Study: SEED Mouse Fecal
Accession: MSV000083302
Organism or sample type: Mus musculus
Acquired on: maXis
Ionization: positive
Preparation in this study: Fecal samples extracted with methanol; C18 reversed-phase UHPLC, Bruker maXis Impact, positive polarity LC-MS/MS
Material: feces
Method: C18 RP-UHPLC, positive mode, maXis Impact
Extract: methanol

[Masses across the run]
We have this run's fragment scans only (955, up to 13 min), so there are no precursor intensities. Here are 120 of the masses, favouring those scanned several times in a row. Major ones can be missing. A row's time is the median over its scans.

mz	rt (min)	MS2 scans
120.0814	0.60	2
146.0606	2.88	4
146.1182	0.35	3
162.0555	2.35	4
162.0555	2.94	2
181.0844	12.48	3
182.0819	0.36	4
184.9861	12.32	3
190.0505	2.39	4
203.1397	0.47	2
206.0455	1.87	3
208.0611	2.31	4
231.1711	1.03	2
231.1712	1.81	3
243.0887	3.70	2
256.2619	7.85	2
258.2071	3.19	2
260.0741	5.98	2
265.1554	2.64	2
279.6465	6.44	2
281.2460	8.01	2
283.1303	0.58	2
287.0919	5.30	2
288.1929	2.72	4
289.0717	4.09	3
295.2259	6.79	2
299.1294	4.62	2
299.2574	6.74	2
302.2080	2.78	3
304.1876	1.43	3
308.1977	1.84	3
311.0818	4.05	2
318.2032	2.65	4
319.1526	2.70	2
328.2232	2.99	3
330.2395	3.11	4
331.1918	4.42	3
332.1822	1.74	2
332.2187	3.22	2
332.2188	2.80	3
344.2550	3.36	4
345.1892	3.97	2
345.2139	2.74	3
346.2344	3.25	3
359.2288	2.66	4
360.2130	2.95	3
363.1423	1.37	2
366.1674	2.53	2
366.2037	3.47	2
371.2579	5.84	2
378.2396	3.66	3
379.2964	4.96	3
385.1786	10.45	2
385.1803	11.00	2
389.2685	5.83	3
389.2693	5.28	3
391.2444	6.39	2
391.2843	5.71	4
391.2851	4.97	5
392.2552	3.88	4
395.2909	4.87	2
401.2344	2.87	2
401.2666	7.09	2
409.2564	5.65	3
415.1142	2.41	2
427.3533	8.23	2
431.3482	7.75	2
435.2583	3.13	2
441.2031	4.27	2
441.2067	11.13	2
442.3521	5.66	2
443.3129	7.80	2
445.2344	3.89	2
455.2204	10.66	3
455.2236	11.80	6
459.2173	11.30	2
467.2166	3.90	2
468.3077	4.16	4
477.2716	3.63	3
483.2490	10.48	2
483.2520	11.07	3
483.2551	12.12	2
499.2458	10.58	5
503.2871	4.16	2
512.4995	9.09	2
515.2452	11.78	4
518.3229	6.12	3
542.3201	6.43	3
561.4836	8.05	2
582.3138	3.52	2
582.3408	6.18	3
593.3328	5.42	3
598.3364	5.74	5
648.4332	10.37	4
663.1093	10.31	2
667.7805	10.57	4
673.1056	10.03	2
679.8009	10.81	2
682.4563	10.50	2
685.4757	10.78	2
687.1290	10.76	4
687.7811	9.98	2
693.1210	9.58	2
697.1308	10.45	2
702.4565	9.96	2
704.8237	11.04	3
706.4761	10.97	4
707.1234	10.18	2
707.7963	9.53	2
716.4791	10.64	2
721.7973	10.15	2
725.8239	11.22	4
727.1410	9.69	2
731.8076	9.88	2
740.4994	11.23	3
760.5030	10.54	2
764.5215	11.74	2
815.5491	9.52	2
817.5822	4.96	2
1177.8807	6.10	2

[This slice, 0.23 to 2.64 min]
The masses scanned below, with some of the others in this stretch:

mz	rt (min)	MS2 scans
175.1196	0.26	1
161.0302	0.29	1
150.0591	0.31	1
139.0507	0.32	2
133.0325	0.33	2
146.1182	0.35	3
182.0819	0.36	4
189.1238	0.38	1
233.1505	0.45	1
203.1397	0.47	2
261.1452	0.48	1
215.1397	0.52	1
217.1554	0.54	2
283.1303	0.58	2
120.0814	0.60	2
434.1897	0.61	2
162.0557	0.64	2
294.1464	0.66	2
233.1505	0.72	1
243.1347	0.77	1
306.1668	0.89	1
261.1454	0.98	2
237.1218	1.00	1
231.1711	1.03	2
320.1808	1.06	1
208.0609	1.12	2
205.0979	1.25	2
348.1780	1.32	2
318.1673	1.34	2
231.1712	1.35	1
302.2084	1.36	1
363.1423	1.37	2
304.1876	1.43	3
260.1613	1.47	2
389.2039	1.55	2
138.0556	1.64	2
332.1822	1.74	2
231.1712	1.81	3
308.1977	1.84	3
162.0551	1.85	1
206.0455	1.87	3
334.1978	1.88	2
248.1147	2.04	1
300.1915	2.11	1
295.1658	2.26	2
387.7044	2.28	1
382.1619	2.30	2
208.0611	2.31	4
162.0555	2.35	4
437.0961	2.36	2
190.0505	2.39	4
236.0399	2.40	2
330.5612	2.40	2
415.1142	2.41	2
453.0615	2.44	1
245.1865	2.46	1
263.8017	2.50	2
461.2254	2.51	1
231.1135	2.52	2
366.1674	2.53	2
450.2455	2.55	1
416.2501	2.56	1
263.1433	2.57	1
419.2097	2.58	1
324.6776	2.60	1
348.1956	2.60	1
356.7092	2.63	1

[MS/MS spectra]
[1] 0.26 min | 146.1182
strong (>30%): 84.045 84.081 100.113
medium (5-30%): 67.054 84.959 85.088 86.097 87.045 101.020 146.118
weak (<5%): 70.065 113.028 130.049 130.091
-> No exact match. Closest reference: a known compound, CC(O)CNC(C)C(=O)O ([M+H]+ 148.0968), shifted by -1.9793 (+CH2 -O). Ion C7H16NO2+, neutral C7H15NO2. The scaffold is a hypothesis.
Peak formulas, by exact mass:
- m/z 70.065 C4H8N+
- m/z 84.045 C4H6NO+
- m/z 84.081 C5H10N+
- m/z 86.097 C5H12N+
- m/z 100.113 C6H14N+
- m/z 146.118 C7H16NO2+ precursor

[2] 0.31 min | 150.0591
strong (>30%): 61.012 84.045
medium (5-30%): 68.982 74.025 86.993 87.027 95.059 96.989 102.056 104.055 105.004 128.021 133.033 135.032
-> The ion is C5H12NO2S+. (p = 1.00). Class: Carboxylic acids and derivatives.
Peak formulas, by exact mass:
- m/z 61.012 C2H5S+
- m/z 74.025 C2H4NO2+
- m/z 84.045 C4H6NO+
- m/z 87.027 C4H7S+
- m/z 102.056 C4H8NO2+
- m/z 133.033 C5H9O2S+

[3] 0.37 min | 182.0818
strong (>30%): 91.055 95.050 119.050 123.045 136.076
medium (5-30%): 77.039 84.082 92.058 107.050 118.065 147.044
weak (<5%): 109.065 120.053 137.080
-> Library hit: Tyrosine; C9H11NO3; [M+H]+; NC(Cc1ccc(O)cc1)C(=O)O. (Carboxylic acids and derivatives).
Peak formulas, by exact mass:
- m/z 77.039 C6H5+ phenyl
- m/z 91.055 C7H7+ benzyl/tropylium
- m/z 95.050 C6H7O+ from *c1ccc(O)cc1
- m/z 107.050 C7H7O+ hydroxybenzyl
- m/z 109.065 C7H9O+ from *Cc1ccc(O)cc1
- m/z 118.065 C8H8N+
- m/z 119.050 C8H7O+
- m/z 123.045 C7H7O2+
- m/z 136.076 C8H10NO+ tyrosine immonium
- m/z 147.044 C9H7O2+

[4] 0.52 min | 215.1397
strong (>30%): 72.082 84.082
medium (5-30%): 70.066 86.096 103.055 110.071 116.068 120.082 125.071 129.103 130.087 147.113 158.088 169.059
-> Likely formula C10H18N2O3 ([M+H]+, ion C10H19N2O3+). (p = 0.92). Class: Carboxylic acids and derivatives.
Peak formulas, by exact mass:
- m/z 70.066 C4H8N+
- m/z 72.082 C4H10N+
- m/z 84.082 C5H10N+
- m/z 86.096 C5H12N+
- m/z 103.055 C8H7+
- m/z 120.082 C8H10N+
- m/z 125.071 C6H9N2O+
- m/z 129.103 C6H13N2O+
- m/z 130.087 C6H12NO2+
- m/z 147.113 C6H15N2O2+

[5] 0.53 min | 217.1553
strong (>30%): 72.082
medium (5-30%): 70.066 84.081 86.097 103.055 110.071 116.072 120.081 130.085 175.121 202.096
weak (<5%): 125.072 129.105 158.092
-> Likely formula C10H20N2O3 ([M+H]+, ion C10H21N2O3+). (p = 0.95). Class: Carboxylic acids and derivatives.
Peak formulas, by exact mass:
- m/z 70.066 C4H8N+
- m/z 72.082 C4H10N+
- m/z 84.081 C5H10N+
- m/z 86.097 C5H12N+
- m/z 103.055 C8H7+
- m/z 116.072 C5H10NO2+
- m/z 120.081 C8H10N+
- m/z 130.085 C6H12NO2+

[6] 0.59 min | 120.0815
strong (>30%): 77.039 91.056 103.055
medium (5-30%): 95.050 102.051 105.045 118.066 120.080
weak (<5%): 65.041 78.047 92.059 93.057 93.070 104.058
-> The ion is C8H10N+. (p = 1.00).
Peak formulas, by exact mass:
- m/z 77.039 C6H5+
- m/z 91.056 C7H7+
- m/z 93.070 C7H9+
- m/z 103.055 C8H7+
- m/z 120.080 C8H10N+ precursor

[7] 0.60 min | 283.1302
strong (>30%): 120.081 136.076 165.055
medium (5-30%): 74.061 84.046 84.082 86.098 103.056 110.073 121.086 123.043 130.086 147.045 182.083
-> Likely formula C13H18N2O5 ([M+H]+, ion C13H19N2O5+). (p = 0.91). Class: Carboxylic acids and derivatives.
Peak formulas, by exact mass:
- m/z 74.061 C3H8NO+
- m/z 84.046 C4H6NO+
- m/z 84.082 C5H10N+
- m/z 86.098 C5H12N+
- m/z 103.056 C8H7+
- m/z 120.081 C8H10N+
- m/z 123.043 C7H7O2+
- m/z 130.086 C6H12NO2+
- m/z 136.076 C8H10NO+
- m/z 147.045 C9H7O2+
- m/z 165.055 C9H9O3+
- m/z 182.083 C9H12NO3+
Structure candidates for C13H18N2O5 [M+H]+, most likely first:
- Thr-Tyr, CC(O)C(N)C(=O)NC(Cc1ccc(O)cc1)C(=O)O, p=47%
- CC(OC(=O)C(N)Cc1ccc(O)cc1)C(N)C(=O)O, p=3%
- something else, p=50%

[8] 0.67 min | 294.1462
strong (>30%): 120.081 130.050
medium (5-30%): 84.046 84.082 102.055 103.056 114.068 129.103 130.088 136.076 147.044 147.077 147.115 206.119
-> [M+H]+ of C14H19N3O4; probably Phe-Gln, NC(=O)CCC(NC(=O)C(N)Cc1ccccc1)C(=O)O or a near isomer. (p = 0.81). Class: Carboxylic acids and derivatives.
Peak formulas, by exact mass:
- m/z 84.046 C4H6NO+
- m/z 84.082 C5H10N+
- m/z 102.055 C4H8NO2+
- m/z 103.056 C8H7+
- m/z 120.081 C8H10N+
- m/z 129.103 C6H13N2O+
- m/z 130.050 C5H8NO3+
- m/z 130.088 C6H12NO2+
- m/z 136.076 C8H10NO+
- m/z 147.044 C9H7O2+
- m/z 147.077 C5H11N2O3+
- m/z 147.115 C6H15N2O2+
- m/z 206.119 C12H16NO2+

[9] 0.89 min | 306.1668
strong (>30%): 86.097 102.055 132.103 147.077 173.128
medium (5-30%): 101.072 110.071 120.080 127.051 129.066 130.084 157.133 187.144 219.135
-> Likely formula C12H23N3O6 ([M+H]+, ion C12H24N3O6+). (p = 0.97).
Peak formulas, by exact mass:
- m/z 86.097 C5H12N+
- m/z 101.072 C4H9N2O+
- m/z 102.055 C4H8NO2+
- m/z 110.071 C5H8N3+
- m/z 120.080 C8H10N+
- m/z 127.051 C5H7N2O2+
- m/z 129.066 C5H9N2O2+
- m/z 132.103 C6H14NO2+
- m/z 147.077 C5H11N2O3+
- m/z 157.133 C8H17N2O+
- m/z 173.128 C8H17N2O2+
- m/z 187.144 C9H19N2O2+
- m/z 219.135 C9H19N2O4+
Structure candidates for C12H23N3O6 [M+H]+, most likely first:
- Ser-Ser-Ile, CCC(C)C(NC(=O)C(CO)NC(=O)C(N)CO)C(=O)O, p=10%
- Ser-Ser-Leu, CC(C)CC(NC(=O)C(CO)NC(=O)C(N)CO)C(=O)O, p=5%
- something else, p=85%

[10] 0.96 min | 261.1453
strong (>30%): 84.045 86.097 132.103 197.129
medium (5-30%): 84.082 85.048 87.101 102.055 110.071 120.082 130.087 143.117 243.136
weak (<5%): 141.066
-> Likely formula C11H20N2O5 ([M+H]+, ion C11H21N2O5+). (p = 0.98). Class: Carboxylic acids and derivatives.
Peak formulas, by exact mass:
- m/z 84.045 C4H6NO+
- m/z 84.082 C5H10N+
- m/z 86.097 C5H12N+
- m/z 102.055 C4H8NO2+
- m/z 120.082 C8H10N+
- m/z 130.087 C6H12NO2+
- m/z 132.103 C6H14NO2+
- m/z 141.066 C6H9N2O2+
- m/z 143.117 C7H15N2O+
- m/z 197.129 C10H17N2O2+
- m/z 243.136 C11H19N2O4+
Structure candidates for C11H20N2O5 [M+H]+, most likely first:
- Glu-Leu, CC(C)CC(NC(=O)C(N)CCC(=O)O)C(=O)O, p=50%
- glutamylisoleucine, CCC(C)C(NC(=O)C(N)CCC(=O)O)C(=O)O, p=4%
- something else, p=46%

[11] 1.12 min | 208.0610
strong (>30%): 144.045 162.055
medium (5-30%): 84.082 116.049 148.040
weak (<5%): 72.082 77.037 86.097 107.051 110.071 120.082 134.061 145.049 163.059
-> Likely formula C10H9NO4 ([M+H]+, ion C10H10NO4+). (p = 0.98). Class: Indoles and derivatives.
Peak formulas, by exact mass:
- m/z 107.051 C7H7O+
- m/z 116.049 C8H6N+
- m/z 134.061 C8H8NO+
- m/z 144.045 C9H6NO+
- m/z 148.040 C8H6NO2+
- m/z 162.055 C9H8NO2+
Structure candidates for C10H9NO4 [M+H]+, most likely first:
- 2-(7-hydroxy-2-oxo-1,3-dihydroindol-3-yl)acetic acid, O=C(O)CC1C(=O)Nc2c(O)cccc21, p=14%
- 2-(6-hydroxy-2-oxo-1,3-dihydroindol-3-yl)acetic acid, O=C(O)CC1C(=O)Nc2cc(O)ccc21, p=5%
- 2-(5-hydroxy-2-oxo-1,3-dihydroindol-3-yl)acetic acid, O=C(O)CC1C(=O)Nc2ccc(O)cc21 (in silico), p=3%
- something else, p=78%

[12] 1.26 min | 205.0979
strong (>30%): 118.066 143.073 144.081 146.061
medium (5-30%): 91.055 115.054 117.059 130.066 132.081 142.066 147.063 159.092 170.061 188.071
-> C11H12N2O2, seen as [M+H]+. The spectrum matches Tryptophan, NC(Cc1c[nH]c2ccccc12)C(=O)O (MSI level 2). Belongs to Organoheterocyclic compounds / Indoles and derivatives.
Peak formulas, by exact mass:
- m/z 91.055 C7H7+
- m/z 115.054 C9H7+
- m/z 118.066 C8H8N+ from *c1c[nH]c2ccccc12
- m/z 130.066 C9H8N+ indolylmethyl (quinolinium)
- m/z 132.081 C9H10N+ from *Cc1c[nH]c2ccccc12
- m/z 142.066 C10H8N+
- m/z 144.081 C10H10N+
- m/z 146.061 C9H8NO+
- m/z 159.092 C10H11N2+ tryptophan immonium
- m/z 170.061 C11H8NO+
- m/z 188.071 C11H10NO2+

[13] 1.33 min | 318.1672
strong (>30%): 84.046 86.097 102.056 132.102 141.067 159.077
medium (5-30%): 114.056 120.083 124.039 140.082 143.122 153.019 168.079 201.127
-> Likely formula C13H23N3O6 ([M+H]+, ion C13H24N3O6+). (p = 0.97). Class: Carboxylic acids and derivatives.
Peak formulas, by exact mass:
- m/z 84.046 C4H6NO+
- m/z 86.097 C5H12N+
- m/z 102.056 C4H8NO2+
- m/z 114.056 C5H8NO2+
- m/z 120.083 C8H10N+
- m/z 124.039 C6H6NO2+
- m/z 132.102 C6H14NO2+
- m/z 140.082 C6H10N3O+
- m/z 141.067 C6H9N2O2+
- m/z 153.019 C7H5O4+
- m/z 159.077 C6H11N2O3+
Structure candidates for C13H23N3O6 [M+H]+, most likely first:
- Gly-Glu-Leu, CC(C)CC(NC(=O)C(CCC(=O)O)NC(=O)CN)C(=O)O, p=12%
- Gly-Glu-Ile, CCC(C)C(NC(=O)C(CCC(=O)O)NC(=O)CN)C(=O)O, p=8%
- something else, p=80%

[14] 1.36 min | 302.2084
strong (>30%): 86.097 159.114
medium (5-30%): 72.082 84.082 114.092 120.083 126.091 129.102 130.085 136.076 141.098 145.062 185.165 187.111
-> Likely formula C14H27N3O4 ([M+H]+, ion C14H28N3O4+). (p = 0.93).
Peak formulas, by exact mass:
- m/z 72.082 C4H10N+
- m/z 84.082 C5H10N+
- m/z 86.097 C5H12N+
- m/z 114.092 C6H12NO+
- m/z 126.091 C7H12NO+
- m/z 129.102 C6H13N2O+
- m/z 136.076 C8H10NO+
- m/z 145.062 C5H9N2O3+
- m/z 159.114 C7H15N2O2+
- m/z 185.165 C10H21N2O+
- m/z 187.111 C13H15O+

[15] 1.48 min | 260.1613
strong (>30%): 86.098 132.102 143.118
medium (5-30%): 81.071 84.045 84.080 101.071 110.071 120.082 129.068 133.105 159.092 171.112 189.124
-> Likely formula C11H21N3O4 ([M+H]+, ion C11H22N3O4+). (p = 0.96).
Peak formulas, by exact mass:
- m/z 81.071 C6H9+
- m/z 84.045 C4H6NO+
- m/z 84.080 C5H10N+
- m/z 86.098 C5H12N+
- m/z 101.071 C4H9N2O+
- m/z 110.071 C5H8N3+
- m/z 120.082 C8H10N+
- m/z 129.068 C5H9N2O2+
- m/z 132.102 C6H14NO2+
- m/z 143.118 C7H15N2O+
- m/z 159.092 C10H11N2+
- m/z 171.112 C8H15N2O2+
- m/z 189.124 C8H17N2O3+
Structure candidates for C11H21N3O4 [M+H]+, most likely first:
- Ala-Gly-Ile, CCC(C)C(NC(=O)CNC(=O)C(C)N)C(=O)O, p=11%
- Ala-Gly-Leu, CC(C)CC(NC(=O)CNC(=O)C(C)N)C(=O)O, p=3%
- something else, p=86%

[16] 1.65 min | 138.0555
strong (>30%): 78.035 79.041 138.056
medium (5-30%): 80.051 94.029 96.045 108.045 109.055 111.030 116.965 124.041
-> C7H7NO2, [M+H]+: Methyl nicotinate or an isomer (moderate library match). COC(=O)c1cccnc1. Belongs to Pyridines and derivatives.
Peak formulas, by exact mass:
- m/z 78.035 C5H4N+
- m/z 80.051 C5H6N+
- m/z 96.045 C5H6NO+
- m/z 108.045 C6H6NO+
- m/z 124.041 C6H6NO2+
- m/z 138.056 C7H8NO2+ precursor

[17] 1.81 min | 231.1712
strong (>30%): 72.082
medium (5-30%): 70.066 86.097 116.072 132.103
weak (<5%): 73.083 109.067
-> Likely formula C11H22N2O3 ([M+H]+, ion C11H23N2O3+). (p = 0.99). Class: Carboxylic acids and derivatives.
Peak formulas, by exact mass:
- m/z 70.066 C4H8N+
- m/z 72.082 C4H10N+
- m/z 86.097 C5H12N+
- m/z 116.072 C5H10NO2+
- m/z 132.103 C6H14NO2+

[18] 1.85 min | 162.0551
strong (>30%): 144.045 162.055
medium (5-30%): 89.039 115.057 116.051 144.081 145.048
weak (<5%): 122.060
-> Likely formula C9H7NO2 ([M+H]+, ion C9H8NO2+). (p = 1.00).
Peak formulas, by exact mass:
- m/z 89.039 C7H5+
- m/z 116.051 C8H6N+
- m/z 144.045 C9H6NO+
- m/z 162.055 C9H8NO2+ precursor
Structure candidates for C9H7NO2 [M+H]+, most likely first:
- 2,4-Quinolinediol, Oc1cc(O)c2ccccc2n1, p=14%
- 2,8-Quinolinediol, O=c1ccc2cccc(O)c2[nH]1, p=6%
- quinoline-2,6-diol, Oc1ccc2nc(O)ccc2c1, p=4%
- 7-hydroxy-1H-quinolin-2-one, O=c1ccc2ccc(O)cc2[nH]1, p=4%
- something else, p=72%

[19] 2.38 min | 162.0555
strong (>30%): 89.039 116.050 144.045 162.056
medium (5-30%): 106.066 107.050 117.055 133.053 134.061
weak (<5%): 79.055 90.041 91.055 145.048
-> The ion is C9H8NO2+. (p = 1.00). Class: Quinolines and derivatives.
Peak formulas, by exact mass:
- m/z 89.039 C7H5+
- m/z 106.066 C7H8N+
- m/z 107.050 C7H7O+
- m/z 116.050 C8H6N+
- m/z 134.061 C8H8NO+
- m/z 144.045 C9H6NO+
- m/z 162.056 C9H8NO2+ precursor

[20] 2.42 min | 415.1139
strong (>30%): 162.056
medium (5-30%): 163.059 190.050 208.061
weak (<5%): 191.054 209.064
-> The ion is C20H19N2O8+. (p = 0.98).
Peak formulas, by exact mass:
- m/z 162.056 C9H8NO2+
- m/z 190.050 C10H8NO3+
- m/z 208.061 C10H10NO4+
Structure candidates for C10H9NO4 [2M+H]+, most likely first:
- 2-(6-hydroxy-2-oxo-1,3-dihydroindol-3-yl)acetic acid, O=C(O)CC1C(=O)Nc2cc(O)ccc21, p=29%
- 2-(5-hydroxy-2-oxo-1,3-dihydroindol-3-yl)acetic acid, O=C(O)CC1C(=O)Nc2ccc(O)cc21 (in silico), p=7%
- 2-(7-hydroxy-2-oxo-1,3-dihydroindol-3-yl)acetic acid, O=C(O)CC1C(=O)Nc2c(O)cccc21, p=3%
- 8-hydroxy-2-oxo-3,4-dihydro-1H-quinoline-4-carboxylic acid, O=C1CC(C(=O)O)c2cccc(O)c2N1, p=3%
- something else, p=58%

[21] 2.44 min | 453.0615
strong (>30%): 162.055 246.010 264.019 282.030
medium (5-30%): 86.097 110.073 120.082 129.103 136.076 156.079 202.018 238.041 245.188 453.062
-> Low-mass fragments fit 86.097 C5H12N+. Commonly read as 86.097 (leucine or isoleucine immonium), though other structures fit. Candidate ion formulas, none certain: C18H17N2O10S+ 0.24.

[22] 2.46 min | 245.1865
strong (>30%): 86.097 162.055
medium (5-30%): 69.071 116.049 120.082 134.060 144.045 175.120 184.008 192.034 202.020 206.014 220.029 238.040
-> Likely formula C12H24N2O3 ([M+H]+, ion C12H25N2O3+). (p = 0.94). Class: Carboxylic acids and derivatives.
Peak formulas, by exact mass:
- m/z 69.071 C5H9+
- m/z 86.097 C5H12N+
- m/z 116.049 C8H6N+
- m/z 120.082 C8H10N+
- m/z 134.060 C8H8NO+
Structure candidates for C12H24N2O3 [M+H]+, most likely first:
- Isoleucylisoleucine, CCC(C)C(N)C(=O)NC(C(=O)O)C(C)CC, p=11%
- H-Leu-Ile-OH, CCC(C)C(NC(=O)C(N)CC(C)C)C(=O)O, p=4%
- something else, p=85%

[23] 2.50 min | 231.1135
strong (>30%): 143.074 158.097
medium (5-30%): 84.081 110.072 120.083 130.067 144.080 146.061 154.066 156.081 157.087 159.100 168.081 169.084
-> [M+H]+ of C13H14N2O2. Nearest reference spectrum Tetrahydroharman-3-carboxylic acid, c1cccc2[nH]c3c(c12)CC(C(=O)O)NC3C; the fit is partial, so an isomer is as likely. Class: Alkaloids and derivatives > Harmala alkaloids.
Peak formulas, by exact mass:
- m/z 130.067 C9H8N+
- m/z 146.061 C9H8NO+
- m/z 154.066 C11H8N+
- m/z 156.081 C11H10N+
- m/z 158.097 C11H12N+
- m/z 168.081 C12H10N+

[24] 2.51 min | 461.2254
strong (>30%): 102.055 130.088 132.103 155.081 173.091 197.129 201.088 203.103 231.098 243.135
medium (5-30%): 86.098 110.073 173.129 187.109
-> Likely formula C19H32N4O9 ([M+H]+, ion C19H33N4O9+). (p = 0.92).
Peak formulas, by exact mass:
- m/z 86.098 C5H12N+
- m/z 102.055 C4H8NO2+
- m/z 110.073 C5H8N3+
- m/z 130.088 C6H12NO2+
- m/z 132.103 C6H14NO2+
- m/z 155.081 C7H11N2O2+
- m/z 173.091 C7H13N2O3+
- m/z 173.129 C8H17N2O2+
- m/z 187.109 C8H15N2O3+
- m/z 197.129 C10H17N2O2+
- m/z 201.088 C8H13N2O4+
- m/z 203.103 C8H15N2O4+
- m/z 231.098 C9H15N2O5+
- m/z 243.135 C11H19N2O4+

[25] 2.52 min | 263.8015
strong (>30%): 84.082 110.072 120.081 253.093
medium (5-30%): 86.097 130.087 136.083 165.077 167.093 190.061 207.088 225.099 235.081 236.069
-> No confident match or formula.

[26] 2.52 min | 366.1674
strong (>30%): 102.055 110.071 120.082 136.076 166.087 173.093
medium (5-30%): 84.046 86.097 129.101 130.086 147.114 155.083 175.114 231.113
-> [M+H]+ of C17H23N3O6; a weak lead is Glu-Ala-Phe, CC(NC(=O)C(N)CCC(=O)O)C(=O)NC(Cc1ccccc1)C(=O)O or something close to it. (p = 0.59).
Peak formulas, by exact mass:
- m/z 84.046 C4H6NO+
- m/z 86.097 C5H12N+
- m/z 102.055 C4H8NO2+
- m/z 110.071 C5H8N3+
- m/z 120.082 C8H10N+
- m/z 129.101 C6H13N2O+
- m/z 130.086 C6H12NO2+
- m/z 136.076 C8H10NO+
- m/z 147.114 C6H15N2O2+
- m/z 155.083 C7H11N2O2+
- m/z 166.087 C9H12NO2+
- m/z 173.093 C7H13N2O3+
- m/z 231.113 C13H15N2O2+

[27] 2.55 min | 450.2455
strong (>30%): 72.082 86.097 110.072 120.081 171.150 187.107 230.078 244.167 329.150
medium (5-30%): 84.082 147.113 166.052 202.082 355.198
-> Low-mass fragments fit 86.097 C5H12N+, 84.082 C5H10N+, 72.082 C4H10N+. Commonly read as 86.097 (leucine or isoleucine immonium), 84.082 (lysine or pipecolate immonium), though other structures fit.

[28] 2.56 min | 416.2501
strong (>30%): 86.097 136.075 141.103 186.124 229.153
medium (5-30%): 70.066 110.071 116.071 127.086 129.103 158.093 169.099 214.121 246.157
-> Ion formula probably C18H34N5O6+. The call may need more than this one scan. (p = 0.68).
Peak formulas, by exact mass:
- m/z 70.066 C4H8N+
- m/z 86.097 C5H12N+
- m/z 110.071 C5H8N3+
- m/z 116.071 C5H10NO2+
- m/z 127.086 C6H11N2O+
- m/z 129.103 C6H13N2O+
- m/z 136.075 C8H10NO+
- m/z 141.103 C7H13N2O+
- m/z 158.093 C6H12N3O2+
- m/z 169.099 C8H13N2O2+
- m/z 186.124 C8H16N3O2+
- m/z 246.157 C9H20N5O3+

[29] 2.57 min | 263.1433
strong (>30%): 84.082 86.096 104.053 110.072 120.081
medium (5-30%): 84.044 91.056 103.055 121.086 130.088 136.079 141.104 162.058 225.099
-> Likely formula C11H22N2O3S ([M+H]+, ion C11H23N2O3S+). This scan alone may not settle the call. (p = 0.72).
Peak formulas, by exact mass:
- m/z 84.044 C4H6NO+
- m/z 84.082 C5H10N+
- m/z 86.096 C5H12N+
- m/z 91.056 C7H7+
- m/z 103.055 C8H7+
- m/z 104.053 C4H10NS+
- m/z 120.081 C8H10N+
- m/z 130.088 C6H12NO2+
- m/z 136.079 C5H14NOS+
- m/z 141.104 C7H13N2O+
- m/z 162.058 C6H12NO2S+
Structure candidates for C11H22N2O3S [M+H]+, most likely first:
- methionylisoleucine, CCC(C)C(NC(=O)C(N)CCSC)C(=O)O, p=29%
- CSCCC(N)C(=O)NC(C(=O)O)C(C)(C)C, p=4%
- Met-Leu, CSCCC(N)C(=O)NC(CC(C)C)C(=O)O, p=3%
- something else, p=64%

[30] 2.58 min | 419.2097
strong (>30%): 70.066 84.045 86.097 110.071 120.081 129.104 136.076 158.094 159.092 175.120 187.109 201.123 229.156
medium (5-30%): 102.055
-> Ion formula probably C17H31N4O8+. The call may need more than this one scan. (p = 0.59).
Peak formulas, by exact mass:
- m/z 70.066 C4H8N+
- m/z 84.045 C4H6NO+
- m/z 86.097 C5H12N+
- m/z 102.055 C4H8NO2+
- m/z 110.071 C5H8N3+
- m/z 120.081 C8H10N+
- m/z 129.104 C6H13N2O+
- m/z 136.076 C8H10NO+
- m/z 159.092 C10H11N2+
- m/z 175.120 C6H15N4O2+
- m/z 187.109 C8H15N2O3+
- m/z 201.123 C9H17N2O3+
- m/z 229.156 C11H21N2O3+

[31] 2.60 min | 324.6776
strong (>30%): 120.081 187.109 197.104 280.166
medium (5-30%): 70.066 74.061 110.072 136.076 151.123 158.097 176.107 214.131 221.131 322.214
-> Low-mass fragments fit 74.061 C3H8NO+, 70.066 C4H8N+. Commonly read as 70.066 (proline immonium), though other structures fit.

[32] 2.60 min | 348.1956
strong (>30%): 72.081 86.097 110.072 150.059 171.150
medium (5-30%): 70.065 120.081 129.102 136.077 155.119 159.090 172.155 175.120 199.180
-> Likely formula C15H29N3O4S ([M+H]+, ion C15H30N3O4S+). (p = 0.96).
Peak formulas, by exact mass:
- m/z 70.065 C4H8N+
- m/z 72.081 C4H10N+
- m/z 86.097 C5H12N+
- m/z 110.072 C5H8N3+
- m/z 120.081 C8H10N+
- m/z 129.102 C6H13N2O+
- m/z 136.077 C8H10NO+
- m/z 150.059 C5H12NO2S+
- m/z 155.119 C8H15N2O+
- m/z 171.150 C9H19N2O+
- m/z 199.180 C11H23N2O+
Structure candidates for C15H29N3O4S [M+H]+, most likely first:
- Val-Val-Met, CSCCC(NC(=O)C(NC(=O)C(N)C(C)C)C(C)C)C(=O)O, p=47%
- something else, p=53%

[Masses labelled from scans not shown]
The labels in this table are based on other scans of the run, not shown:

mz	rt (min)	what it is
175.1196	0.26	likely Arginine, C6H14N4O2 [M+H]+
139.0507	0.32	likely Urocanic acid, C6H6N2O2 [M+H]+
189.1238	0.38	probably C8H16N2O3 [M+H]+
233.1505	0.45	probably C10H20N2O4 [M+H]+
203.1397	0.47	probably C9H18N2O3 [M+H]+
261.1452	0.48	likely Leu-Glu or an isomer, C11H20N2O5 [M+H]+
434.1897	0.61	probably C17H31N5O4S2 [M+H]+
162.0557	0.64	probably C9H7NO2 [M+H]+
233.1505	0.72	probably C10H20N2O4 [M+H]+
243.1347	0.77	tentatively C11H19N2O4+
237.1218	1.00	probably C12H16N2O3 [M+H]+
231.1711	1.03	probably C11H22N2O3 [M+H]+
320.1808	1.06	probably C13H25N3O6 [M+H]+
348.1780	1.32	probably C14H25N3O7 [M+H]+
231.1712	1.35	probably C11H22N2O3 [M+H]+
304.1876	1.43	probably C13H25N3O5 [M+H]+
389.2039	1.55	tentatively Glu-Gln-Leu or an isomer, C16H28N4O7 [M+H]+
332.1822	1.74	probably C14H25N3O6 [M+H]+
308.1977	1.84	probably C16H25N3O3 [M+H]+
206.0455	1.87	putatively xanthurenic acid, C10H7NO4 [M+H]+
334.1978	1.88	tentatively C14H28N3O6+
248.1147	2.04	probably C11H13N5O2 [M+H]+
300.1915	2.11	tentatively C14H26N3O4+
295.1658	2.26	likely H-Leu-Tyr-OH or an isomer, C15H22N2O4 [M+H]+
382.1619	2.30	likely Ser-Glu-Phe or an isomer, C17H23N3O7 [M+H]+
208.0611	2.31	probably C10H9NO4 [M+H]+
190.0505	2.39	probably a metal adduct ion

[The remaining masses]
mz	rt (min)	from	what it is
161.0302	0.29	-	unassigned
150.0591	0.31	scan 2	C5H12NO2S+
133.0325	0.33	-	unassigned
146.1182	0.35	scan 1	probably C7H15NO2 [M+H]+
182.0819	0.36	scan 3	putatively Tyrosine, C9H11NO3 [M+H]+
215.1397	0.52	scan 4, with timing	probably [M+H-H2O]+ of the molecule that gives 233.1505 (C10H20N2O4)
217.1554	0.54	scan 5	probably C10H20N2O3 [M+H]+
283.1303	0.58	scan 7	probably C13H18N2O5 [M+H]+
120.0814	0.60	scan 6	C8H10N+
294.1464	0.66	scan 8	likely Phe-Gln or an isomer, C14H19N3O4 [M+H]+
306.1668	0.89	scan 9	probably C12H23N3O6 [M+H]+
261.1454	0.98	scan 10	probably C11H20N2O5 [M+H]+
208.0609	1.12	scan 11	probably C10H9NO4 [M+H]+
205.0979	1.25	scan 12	putatively Tryptophan, C11H12N2O2 [M+H]+
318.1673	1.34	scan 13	probably C13H23N3O6 [M+H]+
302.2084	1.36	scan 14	probably C14H27N3O4 [M+H]+
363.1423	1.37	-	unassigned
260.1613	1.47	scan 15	probably C11H21N3O4 [M+H]+
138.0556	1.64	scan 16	tentatively Methyl nicotinate or an isomer, C7H7NO2 [M+H]+
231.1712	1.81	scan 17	probably C11H22N2O3 [M+H]+
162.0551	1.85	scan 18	probably C9H7NO2 [M+H]+
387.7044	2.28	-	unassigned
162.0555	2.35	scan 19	C9H8NO2+
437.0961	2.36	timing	probably [2M+Na]+ of the molecule that gives 208.0611 (C10H9NO4)
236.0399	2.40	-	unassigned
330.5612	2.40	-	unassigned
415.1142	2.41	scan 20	C20H19N2O8+
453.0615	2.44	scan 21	unassigned
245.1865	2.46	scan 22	probably C12H24N2O3 [M+H]+
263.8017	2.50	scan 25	unassigned
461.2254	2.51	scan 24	probably C19H32N4O9 [M+H]+
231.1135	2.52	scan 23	tentatively Tetrahydroharman-3-carboxylic acid or an isomer, C13H14N2O2 [M+H]+
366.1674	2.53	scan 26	tentatively Glu-Ala-Phe or an isomer, C17H23N3O6 [M+H]+
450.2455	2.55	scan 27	unassigned
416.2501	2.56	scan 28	tentatively C18H34N5O6+
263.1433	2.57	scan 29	probably C11H22N2O3S [M+H]+
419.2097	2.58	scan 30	tentatively C17H31N4O8+
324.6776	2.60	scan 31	unassigned
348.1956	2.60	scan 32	probably C15H29N3O4S [M+H]+
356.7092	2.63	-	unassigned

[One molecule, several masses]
- At 0.45 min, 2 masses probably come from one molecule, C10H20N2O4: 233.1505 [M+H]+ and 215.1397 [M+H-H2O]+.
- At 2.31 min, 2 masses probably come from one molecule, C10H9NO4: 208.0611 [M+H]+ and 437.0961 [2M+Na]+.